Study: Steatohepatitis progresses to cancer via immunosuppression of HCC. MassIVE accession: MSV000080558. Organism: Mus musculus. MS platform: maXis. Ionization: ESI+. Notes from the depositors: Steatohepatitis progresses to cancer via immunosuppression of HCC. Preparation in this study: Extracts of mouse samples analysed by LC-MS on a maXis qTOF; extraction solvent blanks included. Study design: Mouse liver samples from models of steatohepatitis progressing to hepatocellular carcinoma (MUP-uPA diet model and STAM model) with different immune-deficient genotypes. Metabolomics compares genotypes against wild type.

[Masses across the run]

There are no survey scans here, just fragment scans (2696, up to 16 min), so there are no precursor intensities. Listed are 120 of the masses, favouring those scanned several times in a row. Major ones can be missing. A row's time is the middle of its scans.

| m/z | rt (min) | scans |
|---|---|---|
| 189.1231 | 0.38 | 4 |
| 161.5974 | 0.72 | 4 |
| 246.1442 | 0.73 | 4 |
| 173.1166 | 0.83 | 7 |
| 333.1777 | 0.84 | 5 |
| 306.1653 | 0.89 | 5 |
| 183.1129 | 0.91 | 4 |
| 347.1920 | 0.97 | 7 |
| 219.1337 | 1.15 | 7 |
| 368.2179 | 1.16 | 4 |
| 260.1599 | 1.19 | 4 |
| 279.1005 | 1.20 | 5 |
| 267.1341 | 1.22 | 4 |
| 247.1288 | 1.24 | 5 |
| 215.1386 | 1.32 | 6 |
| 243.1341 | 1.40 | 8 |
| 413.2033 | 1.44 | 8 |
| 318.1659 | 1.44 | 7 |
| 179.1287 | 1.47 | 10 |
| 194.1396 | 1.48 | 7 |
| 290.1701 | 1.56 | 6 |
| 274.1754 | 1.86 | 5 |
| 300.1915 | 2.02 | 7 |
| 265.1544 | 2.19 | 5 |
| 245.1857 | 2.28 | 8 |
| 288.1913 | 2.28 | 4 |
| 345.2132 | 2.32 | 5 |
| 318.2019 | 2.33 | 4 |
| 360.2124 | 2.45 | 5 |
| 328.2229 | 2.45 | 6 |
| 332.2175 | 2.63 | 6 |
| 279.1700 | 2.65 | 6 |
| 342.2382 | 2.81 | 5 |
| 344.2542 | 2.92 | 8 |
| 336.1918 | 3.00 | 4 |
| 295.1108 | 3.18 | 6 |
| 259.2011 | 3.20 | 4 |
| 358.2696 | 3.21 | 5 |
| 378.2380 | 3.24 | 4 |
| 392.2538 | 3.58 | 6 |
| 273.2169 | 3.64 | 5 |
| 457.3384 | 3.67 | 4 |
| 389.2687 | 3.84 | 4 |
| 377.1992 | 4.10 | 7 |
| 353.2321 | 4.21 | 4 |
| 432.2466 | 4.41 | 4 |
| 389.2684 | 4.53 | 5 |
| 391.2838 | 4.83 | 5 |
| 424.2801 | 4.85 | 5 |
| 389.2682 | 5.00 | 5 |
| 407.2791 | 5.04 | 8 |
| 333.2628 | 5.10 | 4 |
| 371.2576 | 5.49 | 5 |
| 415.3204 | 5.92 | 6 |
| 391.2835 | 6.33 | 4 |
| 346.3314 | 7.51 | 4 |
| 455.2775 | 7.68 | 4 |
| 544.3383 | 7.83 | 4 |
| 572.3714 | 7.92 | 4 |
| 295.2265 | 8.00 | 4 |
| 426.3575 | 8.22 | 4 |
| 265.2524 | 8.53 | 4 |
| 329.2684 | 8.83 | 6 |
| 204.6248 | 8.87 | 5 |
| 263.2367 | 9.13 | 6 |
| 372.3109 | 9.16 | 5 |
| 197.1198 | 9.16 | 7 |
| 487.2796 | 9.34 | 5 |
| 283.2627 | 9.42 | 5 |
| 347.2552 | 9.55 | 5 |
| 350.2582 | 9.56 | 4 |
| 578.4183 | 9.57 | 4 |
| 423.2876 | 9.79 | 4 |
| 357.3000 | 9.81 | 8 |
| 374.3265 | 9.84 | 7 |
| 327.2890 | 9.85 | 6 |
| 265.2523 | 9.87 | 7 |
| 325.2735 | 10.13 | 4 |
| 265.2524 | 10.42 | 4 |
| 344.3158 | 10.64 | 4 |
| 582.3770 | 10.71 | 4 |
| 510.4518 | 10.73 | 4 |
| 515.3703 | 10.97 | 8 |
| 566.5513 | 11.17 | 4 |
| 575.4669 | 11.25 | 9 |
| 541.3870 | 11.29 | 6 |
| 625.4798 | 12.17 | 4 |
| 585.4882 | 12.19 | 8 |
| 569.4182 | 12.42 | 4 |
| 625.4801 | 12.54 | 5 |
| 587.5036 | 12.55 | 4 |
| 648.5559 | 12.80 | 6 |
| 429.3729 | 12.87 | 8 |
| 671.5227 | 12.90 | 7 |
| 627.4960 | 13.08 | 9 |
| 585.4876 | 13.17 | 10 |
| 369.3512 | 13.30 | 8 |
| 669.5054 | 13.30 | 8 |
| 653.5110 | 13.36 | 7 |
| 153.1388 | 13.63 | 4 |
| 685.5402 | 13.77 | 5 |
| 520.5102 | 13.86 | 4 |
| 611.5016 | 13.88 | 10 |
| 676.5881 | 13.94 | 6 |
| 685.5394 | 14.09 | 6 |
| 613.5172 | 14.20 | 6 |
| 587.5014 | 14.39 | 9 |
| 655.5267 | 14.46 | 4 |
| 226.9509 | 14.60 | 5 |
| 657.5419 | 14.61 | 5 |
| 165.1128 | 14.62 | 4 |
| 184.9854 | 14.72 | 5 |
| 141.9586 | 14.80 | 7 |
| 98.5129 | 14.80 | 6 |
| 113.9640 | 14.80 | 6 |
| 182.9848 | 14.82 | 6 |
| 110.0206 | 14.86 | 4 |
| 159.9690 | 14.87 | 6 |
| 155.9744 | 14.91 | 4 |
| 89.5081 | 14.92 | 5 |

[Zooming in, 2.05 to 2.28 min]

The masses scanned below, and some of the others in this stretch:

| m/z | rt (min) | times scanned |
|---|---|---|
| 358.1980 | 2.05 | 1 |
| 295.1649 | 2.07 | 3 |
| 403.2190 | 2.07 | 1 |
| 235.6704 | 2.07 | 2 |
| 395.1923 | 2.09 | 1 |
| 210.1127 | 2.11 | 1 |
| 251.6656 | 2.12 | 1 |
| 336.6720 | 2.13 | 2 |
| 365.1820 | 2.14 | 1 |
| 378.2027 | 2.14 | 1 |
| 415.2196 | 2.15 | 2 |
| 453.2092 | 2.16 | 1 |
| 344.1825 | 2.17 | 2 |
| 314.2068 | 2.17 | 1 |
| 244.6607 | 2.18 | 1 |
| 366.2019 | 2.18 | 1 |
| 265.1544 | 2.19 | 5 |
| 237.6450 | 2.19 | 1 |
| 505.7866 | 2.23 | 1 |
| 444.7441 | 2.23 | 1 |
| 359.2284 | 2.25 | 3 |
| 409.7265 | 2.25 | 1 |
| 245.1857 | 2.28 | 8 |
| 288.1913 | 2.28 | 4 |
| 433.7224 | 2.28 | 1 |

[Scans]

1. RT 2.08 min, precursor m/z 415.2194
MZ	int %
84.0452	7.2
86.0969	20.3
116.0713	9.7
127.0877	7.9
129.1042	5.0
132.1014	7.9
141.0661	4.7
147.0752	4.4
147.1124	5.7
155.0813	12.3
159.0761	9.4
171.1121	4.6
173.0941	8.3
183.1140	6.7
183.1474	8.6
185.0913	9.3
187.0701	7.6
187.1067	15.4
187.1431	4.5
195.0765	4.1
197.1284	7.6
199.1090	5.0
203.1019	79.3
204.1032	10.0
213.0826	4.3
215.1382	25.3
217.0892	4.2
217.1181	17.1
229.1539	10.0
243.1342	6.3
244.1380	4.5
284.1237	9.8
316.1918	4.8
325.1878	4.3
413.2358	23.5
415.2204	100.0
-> Best ion formula, uncertain: C18H31N4O7+. A better scan would help confirm this.
Annotated peaks:
- 84.0452 = C4H6NO+
- 86.0969 = C5H12N+
- 116.0713 = C5H10NO2+
- 127.0877 = C6H11N2O+
- 132.1014 = C6H14NO2+
- 141.0661 = C6H9N2O2+
- 147.1124 = C6H15N2O2+
- 155.0813 = C7H11N2O2+
- 159.0761 = C6H11N2O3+
- 171.1121 = C8H15N2O2+
- 173.0941 = C10H11N3+•
- 183.1140 = C9H15N2O2+
- 185.0913 = C8H13N2O3+
- 195.0765 = C9H11N2O3+
- 197.1284 = C10H17N2O2+
- 203.1019 = C8H15N2O4+
- 213.0826 = C4H13N4O6+
- 217.1181 = C9H17N2O4+
- 229.1539 = C11H21N2O3+
- 243.1342 = C11H19N2O4+
- 284.1237 = C12H18N3O5+
- 325.1878 = C15H25N4O4+ loss of C3H6O3
- 415.2204 = precursor

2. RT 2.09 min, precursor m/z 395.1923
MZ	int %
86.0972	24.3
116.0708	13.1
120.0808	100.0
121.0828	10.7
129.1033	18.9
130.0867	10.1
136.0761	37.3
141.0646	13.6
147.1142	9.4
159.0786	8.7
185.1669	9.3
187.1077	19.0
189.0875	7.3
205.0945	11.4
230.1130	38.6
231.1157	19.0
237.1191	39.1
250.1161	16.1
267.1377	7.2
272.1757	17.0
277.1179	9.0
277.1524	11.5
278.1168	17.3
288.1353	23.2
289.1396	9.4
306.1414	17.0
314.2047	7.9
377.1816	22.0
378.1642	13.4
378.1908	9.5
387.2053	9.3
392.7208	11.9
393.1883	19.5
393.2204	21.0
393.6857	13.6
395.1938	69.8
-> Best ion formula, uncertain: C18H27N4O6+.
Annotated peaks:
- 86.0972 = C5H12N+
- 116.0708 = C5H10NO2+
- 120.0808 = C8H10N+
- 129.1033 = C6H13N2O+
- 130.0867 = C6H12NO2+
- 136.0761 = C8H10NO+
- 187.1077 = C8H15N2O3+
- 189.0875 = C7H13N2O4+
- 230.1130 = C9H16N3O4+
- 237.1191 = C7H17N4O5+
- 272.1757 = C16H22N3O+
- 277.1179 = C14H17N2O4+
- 278.1168 = C16H14N4O+•
- 288.1353 = C15H18N3O3+
- 377.1816 = C18H25N4O5+ loss of H2O
- 395.1938 = precursor

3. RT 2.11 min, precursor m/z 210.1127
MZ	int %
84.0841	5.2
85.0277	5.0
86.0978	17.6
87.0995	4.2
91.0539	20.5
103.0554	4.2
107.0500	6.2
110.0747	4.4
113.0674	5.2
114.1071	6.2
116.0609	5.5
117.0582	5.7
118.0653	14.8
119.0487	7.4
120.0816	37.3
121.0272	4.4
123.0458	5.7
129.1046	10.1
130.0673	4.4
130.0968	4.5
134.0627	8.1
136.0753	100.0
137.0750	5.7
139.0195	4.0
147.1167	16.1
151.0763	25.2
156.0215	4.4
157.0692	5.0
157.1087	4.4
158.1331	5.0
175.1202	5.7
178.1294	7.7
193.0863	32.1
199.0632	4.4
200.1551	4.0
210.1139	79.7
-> Likely Tyrosine ethyl ester, CCOC(=O)C(N)Cc1ccc(O)cc1 (C11H15NO3, [M+H]+). Class: Carboxylic acids and derivatives.
Structure candidates for C11H15NO3 [M+H]+, most likely first:
- Tyrosine ethyl ester, CCOC(=O)C(N)Cc1ccc(O)cc1: 0.74
- none of these: 0.26
Annotated peaks:
- 85.0277 = C4H5O2+
- 91.0539 = C7H7+ benzyl/tropylium
- 107.0500 = C7H7O+ hydroxybenzyl
- 118.0653 = C8H8N+ loss of C3H8O3
- 119.0487 = C8H7O+ loss of C3H9NO2
- 120.0816 = C8H10N+ phenylalanine immonium
- 136.0753 = C8H10NO+ tyrosine immonium
- 151.0763 = C9H11O2+ loss of C2H5NO
- 193.0863 = C11H13O3+ loss of NH3
- 210.1139 = precursor

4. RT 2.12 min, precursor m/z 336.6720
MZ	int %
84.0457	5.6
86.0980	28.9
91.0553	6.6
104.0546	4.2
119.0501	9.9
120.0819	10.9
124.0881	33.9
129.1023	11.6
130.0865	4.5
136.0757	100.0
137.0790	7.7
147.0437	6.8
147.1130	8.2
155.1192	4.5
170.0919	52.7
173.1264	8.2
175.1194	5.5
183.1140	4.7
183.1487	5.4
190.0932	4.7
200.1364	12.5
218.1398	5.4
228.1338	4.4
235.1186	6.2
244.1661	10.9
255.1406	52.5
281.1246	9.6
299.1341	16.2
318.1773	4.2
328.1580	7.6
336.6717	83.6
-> Fragments with one fitting formula: 136.0757 C8H10NO+, 129.1023 C6H13N2O+. Possible markers: 136.0757 (tyrosine immonium). Formula: undetermined. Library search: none.

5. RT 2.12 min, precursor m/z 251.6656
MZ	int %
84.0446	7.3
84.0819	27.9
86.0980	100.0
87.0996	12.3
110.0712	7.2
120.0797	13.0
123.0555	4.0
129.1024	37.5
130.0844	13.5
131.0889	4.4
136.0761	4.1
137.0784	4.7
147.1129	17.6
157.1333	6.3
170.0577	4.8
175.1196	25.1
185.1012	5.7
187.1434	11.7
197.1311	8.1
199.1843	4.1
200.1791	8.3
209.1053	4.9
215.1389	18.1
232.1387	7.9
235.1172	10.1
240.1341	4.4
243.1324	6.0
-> Formula: undetermined. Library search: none.

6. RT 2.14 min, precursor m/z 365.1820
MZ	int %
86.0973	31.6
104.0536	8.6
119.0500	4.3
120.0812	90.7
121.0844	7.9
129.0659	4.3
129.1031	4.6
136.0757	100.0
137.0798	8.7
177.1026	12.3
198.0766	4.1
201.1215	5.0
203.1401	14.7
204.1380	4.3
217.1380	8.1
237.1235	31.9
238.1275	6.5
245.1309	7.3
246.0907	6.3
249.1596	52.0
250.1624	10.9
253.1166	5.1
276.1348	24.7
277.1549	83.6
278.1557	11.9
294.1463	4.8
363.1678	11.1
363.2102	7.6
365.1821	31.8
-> Fragments with one fitting formula: 136.0757 C8H10NO+, 120.0812 C8H10N+. Possible markers: 136.0757 (tyrosine immonium), 120.0812 (phenylalanine immonium). Tentative formulas, best first: C17H25N4O5+ 0.41. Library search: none.

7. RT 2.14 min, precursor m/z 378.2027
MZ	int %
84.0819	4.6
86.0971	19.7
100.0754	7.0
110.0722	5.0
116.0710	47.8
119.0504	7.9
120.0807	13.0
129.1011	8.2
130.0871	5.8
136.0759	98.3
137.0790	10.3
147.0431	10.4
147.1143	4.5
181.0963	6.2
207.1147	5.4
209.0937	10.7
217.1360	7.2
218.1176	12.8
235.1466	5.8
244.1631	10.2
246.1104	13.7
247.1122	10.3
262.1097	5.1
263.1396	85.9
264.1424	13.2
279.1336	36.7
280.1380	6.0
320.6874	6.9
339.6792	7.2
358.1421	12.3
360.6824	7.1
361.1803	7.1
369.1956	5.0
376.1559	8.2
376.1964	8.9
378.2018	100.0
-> Tentatively Val-Tyr-Pro, CC(C)C(N)C(=O)NC(Cc1ccc(O)cc1)C(=O)N1CCCC1C(=O)O or a related isomer (C19H27N3O5, [M+H]+). Class: Carboxylic acids and derivatives.
Structure candidates for C19H27N3O5 [M+H]+, most likely first:
- Val-Tyr-Pro, CC(C)C(N)C(=O)NC(Cc1ccc(O)cc1)C(=O)N1CCCC1C(=O)O: 0.13
- NCCCCC(=O)NC(Cc1ccc(O)cc1)C(=O)N1CCCC1C(=O)O (in silico): 0.11
- Tyr-Val-Pro, CC(C)C(NC(=O)C(N)Cc1ccc(O)cc1)C(=O)N1CCCC1C(=O)O: 0.07
- none of these: 0.69
Annotated peaks:
- 86.0971 = C5H12N+
- 100.0754 = C5H10NO+
- 110.0722 = C5H8N3+
- 116.0710 = C5H10NO2+
- 120.0807 = C8H10N+
- 130.0871 = C6H12NO2+
- 136.0759 = C8H10NO+
- 147.0431 = C7H5N3O+•
- 218.1176 = C13H16NO2+
- 247.1122 = C18H15O+
- 263.1396 = C14H19N2O3+
- 279.1336 = C14H19N2O4+ loss of C5H9NO
- 378.2018 = precursor

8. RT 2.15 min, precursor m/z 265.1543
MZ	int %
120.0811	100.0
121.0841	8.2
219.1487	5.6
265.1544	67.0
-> Likely Phenylalanylvaline, CC(C)C(NC(=O)C(N)Cc1ccccc1)C(=O)O or a close isomer (C14H20N2O3, [M+H]+). Class: Carboxylic acids and derivatives.
Annotated peaks:
- 120.0811 = C8H10N+
- 219.1487 = C13H19N2O+ loss of CH2O2
- 265.1544 = precursor

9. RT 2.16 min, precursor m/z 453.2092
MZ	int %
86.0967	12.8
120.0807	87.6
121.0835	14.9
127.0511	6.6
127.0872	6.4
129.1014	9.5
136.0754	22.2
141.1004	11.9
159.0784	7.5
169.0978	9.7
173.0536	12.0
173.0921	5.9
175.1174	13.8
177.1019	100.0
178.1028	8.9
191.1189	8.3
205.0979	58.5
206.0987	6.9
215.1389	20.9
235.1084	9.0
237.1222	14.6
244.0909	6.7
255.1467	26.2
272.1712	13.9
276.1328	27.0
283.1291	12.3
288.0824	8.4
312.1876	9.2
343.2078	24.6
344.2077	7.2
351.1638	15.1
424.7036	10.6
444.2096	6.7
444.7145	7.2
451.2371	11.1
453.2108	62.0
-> Fragments with one fitting formula: 173.0921 C7H13N2O3+, 127.0872 C6H11N2O+, 120.0807 C8H10N+, 86.0967 C5H12N+. Possible markers: 120.0807 (phenylalanine immonium). Tentative formulas, best first: C19H29N6O7+ 0.15. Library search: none.

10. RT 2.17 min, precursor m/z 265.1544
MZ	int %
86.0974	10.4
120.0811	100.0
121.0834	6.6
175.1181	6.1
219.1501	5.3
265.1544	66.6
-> C14H20N2O3, seen as [M+H]+. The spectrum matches Phenylalanylvaline, CC(C)C(NC(=O)C(N)Cc1ccccc1)C(=O)O (MSI level 2). Belongs to Organic acids and derivatives > Carboxylic acids and derivatives.
Annotated peaks:
- 86.0974 = C5H12N+
- 120.0811 = C8H10N+ phenylalanine immonium
- 219.1501 = C13H19N2O+ loss of CH2O2
- 265.1544 = precursor

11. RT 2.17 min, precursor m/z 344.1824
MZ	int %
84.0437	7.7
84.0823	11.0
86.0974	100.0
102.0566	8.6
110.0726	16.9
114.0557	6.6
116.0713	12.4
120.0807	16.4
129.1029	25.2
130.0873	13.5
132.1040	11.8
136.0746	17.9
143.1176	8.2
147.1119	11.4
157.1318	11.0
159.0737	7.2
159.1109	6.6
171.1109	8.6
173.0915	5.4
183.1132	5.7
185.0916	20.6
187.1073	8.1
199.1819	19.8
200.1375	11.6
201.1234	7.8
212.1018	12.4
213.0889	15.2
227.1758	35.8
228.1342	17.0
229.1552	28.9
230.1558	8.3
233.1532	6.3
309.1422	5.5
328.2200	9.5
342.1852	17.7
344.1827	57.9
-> Best ion formula, uncertain: C15H26N3O6+. A better scan would help confirm this.
Annotated peaks:
- 84.0437 = C4H6NO+
- 86.0974 = C5H12N+
- 114.0557 = C5H8NO2+
- 116.0713 = C5H10NO2+
- 120.0807 = C8H10N+
- 129.1029 = C6H13N2O+
- 130.0873 = C6H12NO2+
- 143.1176 = C7H15N2O+
- 173.0915 = C7H13N2O3+
- 183.1132 = C9H15N2O2+
- 185.0916 = C8H13N2O3+
- 187.1073 = C8H15N2O3+
- 201.1234 = C9H17N2O3+
- 213.0889 = C12H11N3O+•
- 227.1758 = C12H23N2O2+
- 228.1342 = C10H18N3O3+
- 229.1552 = C11H21N2O3+
- 344.1827 = precursor

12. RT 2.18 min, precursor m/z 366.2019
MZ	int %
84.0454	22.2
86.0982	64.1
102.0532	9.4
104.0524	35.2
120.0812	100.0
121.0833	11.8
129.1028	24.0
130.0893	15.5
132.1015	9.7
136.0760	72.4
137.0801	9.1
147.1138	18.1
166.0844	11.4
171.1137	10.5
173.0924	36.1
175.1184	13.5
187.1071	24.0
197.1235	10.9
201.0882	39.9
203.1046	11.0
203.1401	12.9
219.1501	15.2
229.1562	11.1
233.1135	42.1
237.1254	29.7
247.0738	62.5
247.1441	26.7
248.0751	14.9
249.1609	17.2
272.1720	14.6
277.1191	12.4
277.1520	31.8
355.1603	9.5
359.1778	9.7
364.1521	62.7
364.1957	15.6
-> Best ion formula, uncertain: C18H28N3O5+.
Structure candidates for C18H27N3O5 [M+H]+, most likely first:
- Tyr-Leu-Ala, CC(C)CC(NC(=O)C(N)Cc1ccc(O)cc1)C(=O)NC(C)C(=O)O: 0.07
- Tyr-Ile-Ala, CCC(C)C(NC(=O)C(N)Cc1ccc(O)cc1)C(=O)NC(C)C(=O)O: 0.05
- Leu-Tyr-Ala, CC(C)CC(N)C(=O)NC(Cc1ccc(O)cc1)C(=O)NC(C)C(=O)O: 0.04
- Tyr-Ala-Ile, CCC(C)C(NC(=O)C(C)NC(=O)C(N)Cc1ccc(O)cc1)C(=O)O: 0.03
- Leu-Ser-Phe, CC(C)CC(N)C(=O)NC(CO)C(=O)NC(Cc1ccccc1)C(=O)O: 0.03
- none of these: 0.78
Annotated peaks:
- 84.0454 = C4H6NO+
- 120.0812 = C8H10N+
- 129.1028 = C6H13N2O+
- 132.1015 = C6H14NO2+
- 136.0760 = C8H10NO+
- 147.1138 = C6H15N2O2+
- 171.1137 = C8H15N2O2+
- 173.0924 = C7H13N2O3+
- 187.1071 = C8H15N2O3+
- 203.1046 = C11H13N3O+•
- 203.1401 = C9H19N2O3+
- 219.1501 = C13H19N2O+
- 233.1135 = C9H17N2O5+
- 237.1254 = C15H15N3+•
- 247.1441 = C14H19N2O2+
- 249.1609 = C14H21N2O2+
- 277.1191 = C14H17N2O4+ loss of C4H11NO

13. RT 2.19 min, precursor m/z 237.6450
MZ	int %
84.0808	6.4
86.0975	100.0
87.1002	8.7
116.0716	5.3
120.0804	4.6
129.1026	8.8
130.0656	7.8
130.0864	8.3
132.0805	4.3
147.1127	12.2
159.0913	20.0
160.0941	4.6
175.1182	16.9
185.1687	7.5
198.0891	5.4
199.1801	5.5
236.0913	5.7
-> Formula: undetermined. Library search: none.

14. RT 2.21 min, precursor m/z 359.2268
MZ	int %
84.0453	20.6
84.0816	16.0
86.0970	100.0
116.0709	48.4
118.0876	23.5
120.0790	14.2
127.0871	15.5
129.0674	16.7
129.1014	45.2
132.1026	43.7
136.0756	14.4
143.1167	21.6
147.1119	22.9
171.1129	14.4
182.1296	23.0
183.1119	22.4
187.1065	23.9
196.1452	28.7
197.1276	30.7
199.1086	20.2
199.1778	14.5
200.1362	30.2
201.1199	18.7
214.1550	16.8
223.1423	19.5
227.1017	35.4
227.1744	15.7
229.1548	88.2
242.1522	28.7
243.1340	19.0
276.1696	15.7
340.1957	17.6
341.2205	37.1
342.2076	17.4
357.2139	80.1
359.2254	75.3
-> Fragments with one fitting formula: 132.1026 C6H14NO2+, 127.0871 C6H11N2O+, 116.0709 C5H10NO2+, 86.0970 C5H12N+, 84.0816 C5H10N+. Possible markers: 86.0970 (leucine or isoleucine immonium), 84.0816 (lysine or pipecolate immonium). Formula: undetermined. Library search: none.

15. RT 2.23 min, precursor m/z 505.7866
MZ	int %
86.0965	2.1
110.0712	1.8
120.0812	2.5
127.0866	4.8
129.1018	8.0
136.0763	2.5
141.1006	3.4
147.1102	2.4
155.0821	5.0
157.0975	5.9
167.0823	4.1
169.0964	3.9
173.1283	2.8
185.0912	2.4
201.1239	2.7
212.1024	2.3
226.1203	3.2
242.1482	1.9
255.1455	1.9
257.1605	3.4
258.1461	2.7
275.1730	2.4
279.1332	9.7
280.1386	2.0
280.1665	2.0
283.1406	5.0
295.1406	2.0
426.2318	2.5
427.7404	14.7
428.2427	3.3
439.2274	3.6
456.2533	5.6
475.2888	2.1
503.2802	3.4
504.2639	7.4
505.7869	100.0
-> Precursor loses C6H6 to 427.7404. Fragments with one fitting formula: 157.0975 C7H13N2O2+, 155.0821 C7H11N2O2+, 136.0763 C8H10NO+, 127.0866 C6H11N2O+, 120.0812 C8H10N+, 110.0712 C5H8N3+, 86.0965 C5H12N+. Possible markers: 136.0763 (tyrosine immonium), 120.0812 (phenylalanine immonium). Formula: undetermined. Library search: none.

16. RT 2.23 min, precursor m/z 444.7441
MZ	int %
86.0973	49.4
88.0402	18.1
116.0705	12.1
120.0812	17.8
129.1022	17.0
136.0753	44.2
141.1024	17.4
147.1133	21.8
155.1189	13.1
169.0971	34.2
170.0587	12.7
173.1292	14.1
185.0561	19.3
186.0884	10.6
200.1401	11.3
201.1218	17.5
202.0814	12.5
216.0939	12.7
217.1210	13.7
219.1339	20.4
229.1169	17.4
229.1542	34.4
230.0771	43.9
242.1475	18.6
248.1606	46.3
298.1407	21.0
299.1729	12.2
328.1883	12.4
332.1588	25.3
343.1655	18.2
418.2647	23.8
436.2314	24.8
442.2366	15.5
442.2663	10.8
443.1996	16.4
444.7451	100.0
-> Fragments with one fitting formula: 147.1133 C6H15N2O2+, 141.1024 C7H13N2O+, 129.1022 C6H13N2O+, 120.0812 C8H10N+, 116.0705 C5H10NO2+. Possible markers: 120.0812 (phenylalanine immonium). Formula: undetermined. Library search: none.

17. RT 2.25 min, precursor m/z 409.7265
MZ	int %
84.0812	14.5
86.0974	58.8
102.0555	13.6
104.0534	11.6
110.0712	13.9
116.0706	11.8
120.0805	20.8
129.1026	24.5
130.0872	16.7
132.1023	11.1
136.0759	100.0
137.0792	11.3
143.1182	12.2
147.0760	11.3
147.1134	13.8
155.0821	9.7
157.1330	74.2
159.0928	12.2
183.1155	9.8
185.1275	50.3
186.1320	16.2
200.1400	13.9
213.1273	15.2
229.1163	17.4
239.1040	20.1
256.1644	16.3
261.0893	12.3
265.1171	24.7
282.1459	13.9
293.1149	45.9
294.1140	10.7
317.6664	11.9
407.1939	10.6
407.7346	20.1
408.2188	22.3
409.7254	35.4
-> Fragments with one fitting formula: 155.0821 C7H11N2O2+, 147.1134 C6H15N2O2+, 147.0760 C5H11N2O3+, 143.1182 C7H15N2O+, 136.0759 C8H10NO+, 132.1023 C6H14NO2+, 129.1026 C6H13N2O+, 120.0805 C8H10N+, 116.0706 C5H10NO2+, 110.0712 C5H8N3+, 102.0555 C4H8NO2+, 84.0812 C5H10N+. Possible markers: 136.0759 (tyrosine immonium), 120.0805 (phenylalanine immonium). Formula: undetermined. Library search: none.

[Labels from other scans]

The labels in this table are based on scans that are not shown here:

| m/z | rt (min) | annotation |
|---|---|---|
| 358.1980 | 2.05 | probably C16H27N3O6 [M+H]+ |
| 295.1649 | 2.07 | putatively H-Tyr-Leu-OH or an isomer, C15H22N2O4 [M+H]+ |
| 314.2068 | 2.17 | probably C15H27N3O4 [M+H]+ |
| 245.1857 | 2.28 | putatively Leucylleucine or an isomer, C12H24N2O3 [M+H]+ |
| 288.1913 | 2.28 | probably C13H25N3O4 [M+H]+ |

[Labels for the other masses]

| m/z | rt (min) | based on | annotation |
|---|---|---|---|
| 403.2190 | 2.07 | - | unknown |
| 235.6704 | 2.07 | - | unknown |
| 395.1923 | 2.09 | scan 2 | tentatively C18H27N4O6+ |
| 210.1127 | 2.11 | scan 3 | likely Tyrosine ethyl ester, C11H15NO3 [M+H]+ |
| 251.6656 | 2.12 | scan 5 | unknown |
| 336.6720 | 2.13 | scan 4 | unknown |
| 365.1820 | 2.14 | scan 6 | unknown |
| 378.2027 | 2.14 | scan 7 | tentatively Val-Tyr-Pro or an isomer, C19H27N3O5 [M+H]+ |
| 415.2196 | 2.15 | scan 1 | tentatively C18H31N4O7+ |
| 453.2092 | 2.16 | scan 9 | unknown |
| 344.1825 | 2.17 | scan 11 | tentatively C15H26N3O6+ |
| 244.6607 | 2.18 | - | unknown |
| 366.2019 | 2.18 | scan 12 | tentatively C18H28N3O5+ |
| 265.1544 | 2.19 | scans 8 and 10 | likely Phenylalanylvaline or an isomer, C14H20N2O3 [M+H]+ |
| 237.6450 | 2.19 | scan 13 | unknown |
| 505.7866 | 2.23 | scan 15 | unknown |
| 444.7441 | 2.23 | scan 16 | unknown |
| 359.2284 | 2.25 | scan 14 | unknown |
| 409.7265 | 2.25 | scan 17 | unknown |
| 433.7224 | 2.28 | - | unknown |